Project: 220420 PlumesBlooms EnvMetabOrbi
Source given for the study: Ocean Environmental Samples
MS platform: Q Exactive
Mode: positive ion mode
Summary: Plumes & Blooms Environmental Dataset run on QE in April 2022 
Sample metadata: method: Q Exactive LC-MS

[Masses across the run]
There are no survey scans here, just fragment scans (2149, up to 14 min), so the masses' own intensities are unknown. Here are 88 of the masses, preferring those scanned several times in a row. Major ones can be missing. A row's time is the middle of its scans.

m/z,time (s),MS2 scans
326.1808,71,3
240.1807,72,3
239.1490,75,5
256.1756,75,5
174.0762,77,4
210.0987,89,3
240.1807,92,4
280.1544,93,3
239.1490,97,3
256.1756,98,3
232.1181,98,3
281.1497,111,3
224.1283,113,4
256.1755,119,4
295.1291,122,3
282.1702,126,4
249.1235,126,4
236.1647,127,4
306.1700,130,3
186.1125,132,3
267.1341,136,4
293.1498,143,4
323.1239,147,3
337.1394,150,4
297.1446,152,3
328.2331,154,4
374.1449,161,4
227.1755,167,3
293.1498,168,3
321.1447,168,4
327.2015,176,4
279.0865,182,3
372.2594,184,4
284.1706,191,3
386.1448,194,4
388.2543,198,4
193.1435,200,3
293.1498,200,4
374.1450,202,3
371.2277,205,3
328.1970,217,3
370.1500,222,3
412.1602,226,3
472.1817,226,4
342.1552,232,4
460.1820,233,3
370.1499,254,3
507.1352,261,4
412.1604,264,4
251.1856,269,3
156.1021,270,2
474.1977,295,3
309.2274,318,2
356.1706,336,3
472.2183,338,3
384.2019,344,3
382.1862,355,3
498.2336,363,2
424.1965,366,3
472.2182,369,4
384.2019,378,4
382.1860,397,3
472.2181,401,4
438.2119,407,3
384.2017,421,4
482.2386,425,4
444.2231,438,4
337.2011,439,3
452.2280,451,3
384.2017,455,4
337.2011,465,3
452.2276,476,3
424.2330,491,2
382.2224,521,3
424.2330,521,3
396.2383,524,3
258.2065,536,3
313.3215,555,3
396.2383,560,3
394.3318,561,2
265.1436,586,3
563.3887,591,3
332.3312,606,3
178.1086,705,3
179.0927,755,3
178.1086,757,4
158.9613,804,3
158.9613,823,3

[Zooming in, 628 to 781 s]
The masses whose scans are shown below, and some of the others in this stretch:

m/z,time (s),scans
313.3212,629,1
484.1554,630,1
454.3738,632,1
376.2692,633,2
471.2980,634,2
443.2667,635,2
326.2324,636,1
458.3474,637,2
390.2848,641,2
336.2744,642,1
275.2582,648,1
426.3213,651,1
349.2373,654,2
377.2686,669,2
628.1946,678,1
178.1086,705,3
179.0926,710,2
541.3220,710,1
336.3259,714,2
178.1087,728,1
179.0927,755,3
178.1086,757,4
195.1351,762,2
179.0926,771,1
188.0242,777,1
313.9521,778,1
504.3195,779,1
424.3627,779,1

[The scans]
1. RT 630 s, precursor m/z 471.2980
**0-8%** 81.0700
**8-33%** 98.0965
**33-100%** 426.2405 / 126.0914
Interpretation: Losses from the precursor: C2H7N to 426.2405. Small ions: 126.0914 C7H12NO+, 98.0965 C6H12N+, 81.0700 C6H9+.

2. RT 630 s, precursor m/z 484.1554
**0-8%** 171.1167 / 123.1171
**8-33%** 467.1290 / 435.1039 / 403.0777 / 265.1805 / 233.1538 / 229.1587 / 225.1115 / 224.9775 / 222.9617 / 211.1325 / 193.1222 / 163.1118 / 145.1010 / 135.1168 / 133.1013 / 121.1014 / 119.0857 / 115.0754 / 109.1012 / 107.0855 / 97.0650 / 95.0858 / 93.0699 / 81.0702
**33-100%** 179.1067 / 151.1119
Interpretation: Losses from the precursor: NH3 to 467.1290. Small ions: 171.1167 C13H15+, 163.1118 C11H15O+, 151.1119 C10H15O+, 145.1010 C11H13+, 135.1168 C10H15+, 133.1013 C10H13+, 123.1171 C9H15+, 121.1014 C9H13+, 119.0857 C9H11+, 115.0754 C6H11O2+, 109.1012 C8H13+, 107.0855 C8H11+, 97.0650 C6H9O+, 95.0858 C7H11+, 93.0699 C7H9+, 81.0702 C6H9+.

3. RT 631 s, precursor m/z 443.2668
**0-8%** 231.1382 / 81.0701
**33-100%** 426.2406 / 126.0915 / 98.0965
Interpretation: Losses from the precursor: NH3 to 426.2406. Small ions: 126.0915 C7H12NO+, 98.0965 C6H12N+, 81.0701 C6H9+. Formula candidates: C27H36N2NaO2+ 0.45; C24H35N4O4+ 0.40; C23H40ClN2O4+ 0.11.

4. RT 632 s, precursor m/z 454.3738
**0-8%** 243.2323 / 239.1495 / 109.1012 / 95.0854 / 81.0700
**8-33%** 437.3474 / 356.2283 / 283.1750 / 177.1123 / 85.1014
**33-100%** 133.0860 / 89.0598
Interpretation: Tentatively CCCCCCCCCCCOCCOCCOCCOCCOCCOCCO or a related isomer (C23H48O7, [M+NH4]+). (p = 0.64). Class: Organooxygen compounds.
Peak assignments:
437.3474 C23H49O7+ (loss of NH3)
283.1750 C12H27O7+
243.2323 C15H31O2+
239.1495 C10H23O6+
177.1123 C8H17O4+
133.0860 C6H13O3+
109.1012 C8H13+
95.0854 C7H11+
89.0598 C4H9O2+
85.1014 C6H13+
81.0700 C6H9+

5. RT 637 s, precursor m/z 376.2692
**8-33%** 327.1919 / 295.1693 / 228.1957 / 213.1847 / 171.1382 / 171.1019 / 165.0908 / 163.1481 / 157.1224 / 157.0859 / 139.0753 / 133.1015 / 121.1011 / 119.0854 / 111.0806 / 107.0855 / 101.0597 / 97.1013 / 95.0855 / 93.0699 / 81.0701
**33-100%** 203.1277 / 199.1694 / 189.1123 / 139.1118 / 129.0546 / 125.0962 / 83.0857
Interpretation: Best ion formula, uncertain: C19H38NO6+. (p = 0.84).
Peak assignments:
228.1957 C13H26NO2+
213.1847 C13H25O2+
203.1277 C10H19O4+
199.1694 C12H23O2+
189.1123 C9H17O4+
171.1382 C10H19O2+
171.1019 C9H15O3+
165.0908 C10H13O2+
163.1481 C12H19+
157.1224 C9H17O2+
157.0859 C8H13O3+
139.1118 C9H15O+
139.0753 C8H11O2+
133.1015 C10H13+
129.0546 C6H9O3+
125.0962 C8H13O+
121.1011 C9H13+
119.0854 C9H11+
111.0806 C7H11O+
107.0855 C8H11+
101.0597 C5H9O2+
97.1013 C7H13+
95.0855 C7H11+
93.0699 C7H9+
83.0857 C6H11+
81.0701 C6H9+

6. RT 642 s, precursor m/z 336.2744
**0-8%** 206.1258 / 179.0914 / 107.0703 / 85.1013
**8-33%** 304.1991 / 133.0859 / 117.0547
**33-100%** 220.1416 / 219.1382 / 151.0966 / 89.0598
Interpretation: Ion C17H38NO5+, likely [M+NH4]+ of C17H34O5; structure open. (p = 0.97).
Peak assignments:
179.0914 C7H15O5+
151.0966 C6H15O4+
117.0547 C5H9O3+
107.0703 C4H11O3+
85.1013 C6H13+

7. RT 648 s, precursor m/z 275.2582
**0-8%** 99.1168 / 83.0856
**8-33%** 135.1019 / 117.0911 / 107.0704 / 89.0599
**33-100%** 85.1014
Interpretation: Ion C16H35O3+, likely [M+H]+ of C16H34O3; structure open. (p = 0.98).
Peak assignments:
135.1019 C6H15O3+
117.0911 C6H13O2+
107.0704 C4H11O3+
99.1168 C7H15+
85.1014 C6H13+
83.0856 C6H11+

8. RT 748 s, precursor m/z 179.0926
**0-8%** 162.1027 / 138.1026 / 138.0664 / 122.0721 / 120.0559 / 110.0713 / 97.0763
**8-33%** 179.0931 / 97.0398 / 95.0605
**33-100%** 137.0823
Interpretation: Ion C8H11N4O+, likely [M+H]+ of C8H10N4O; structure open. (p = 0.82).
Peak assignments:
179.0931 precursor
138.0664 C6H8N3O+ (loss of C2H3N)
137.0823 C6H9N4+ (loss of C2H2O)
122.0721 C6H8N3+ (loss of C2H3NO)
120.0559 C6H6N3+ (loss of C2H5NO)
110.0713 C5H8N3+ (loss of C3H3NO)
97.0763 C5H9N2+ (loss of C3H2N2O)
97.0398 C4H5N2O+ (loss of C4H6N2)
95.0605 C5H7N2+ (loss of C3H4N2O)

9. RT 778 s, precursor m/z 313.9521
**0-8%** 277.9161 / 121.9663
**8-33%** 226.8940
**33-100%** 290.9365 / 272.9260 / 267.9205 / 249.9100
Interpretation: Likely inorganic or metal-containing ion. (p = 0.80)

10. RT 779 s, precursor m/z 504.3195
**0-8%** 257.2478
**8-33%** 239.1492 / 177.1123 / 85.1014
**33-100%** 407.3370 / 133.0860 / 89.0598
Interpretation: Tentatively C12-alkyl-5-ethoxy-sulfate, CCCCCCCCCCCCOCCOCCOCCOCCOCCOS(=O)(=O)O or a related isomer (C22H46O9S, [M+NH4]+). (p = 0.52).
Peak assignments:
407.3370 C22H47O6+ (loss of H3NO3S)
257.2478 C16H33O2+
239.1492 C10H23O6+
177.1123 C8H17O4+
133.0860 C6H13O3+
89.0598 C4H9O2+
85.1014 C6H13+
Ranked candidates for C22H46O9S [M+NH4]+:
C12-alkyl-5-ethoxy-sulfate, CCCCCCCCCCCCOCCOCCOCCOCCOCCOS(=O)(=O)O, p=43%
other, p=57%

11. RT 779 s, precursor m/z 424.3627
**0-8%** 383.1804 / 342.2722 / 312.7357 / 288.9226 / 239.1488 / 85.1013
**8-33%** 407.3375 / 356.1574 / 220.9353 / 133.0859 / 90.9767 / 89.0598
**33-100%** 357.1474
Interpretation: Composition C22H50NO6+; not identified further. Some main peaks are unassigned, so the spectrum may be mixed.

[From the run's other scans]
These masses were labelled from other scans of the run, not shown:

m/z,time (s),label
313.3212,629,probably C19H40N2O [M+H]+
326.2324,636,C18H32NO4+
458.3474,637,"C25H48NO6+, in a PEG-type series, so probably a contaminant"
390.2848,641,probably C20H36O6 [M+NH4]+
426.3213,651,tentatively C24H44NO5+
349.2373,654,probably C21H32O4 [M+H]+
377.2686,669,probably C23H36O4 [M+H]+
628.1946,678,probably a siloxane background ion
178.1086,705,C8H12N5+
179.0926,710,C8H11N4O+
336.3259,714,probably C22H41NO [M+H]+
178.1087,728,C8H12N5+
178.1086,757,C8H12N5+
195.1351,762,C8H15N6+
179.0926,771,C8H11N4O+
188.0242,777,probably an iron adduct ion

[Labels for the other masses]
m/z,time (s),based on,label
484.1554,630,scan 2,unassigned
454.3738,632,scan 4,"tentatively CCCCCCCCCCCOCCOCCOCCOCCOCCOCCO or an isomer, C23H48O7 [M+NH4]+, usually a lab contaminant"
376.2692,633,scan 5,tentatively C19H38NO6+
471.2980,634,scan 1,unassigned
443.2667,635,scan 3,unassigned
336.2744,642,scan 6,probably C17H34O5 [M+NH4]+
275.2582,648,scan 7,probably C16H34O3 [M+H]+
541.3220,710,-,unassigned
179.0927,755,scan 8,probably C8H10N4O [M+H]+
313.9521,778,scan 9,probably an inorganic or metal-containing ion
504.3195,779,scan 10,"tentatively C12-alkyl-5-ethoxy-sulfate or an isomer, C22H46O9S [M+NH4]+, usually a lab contaminant"
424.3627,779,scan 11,probably C22H50NO6+ (the spectrum may be mixed)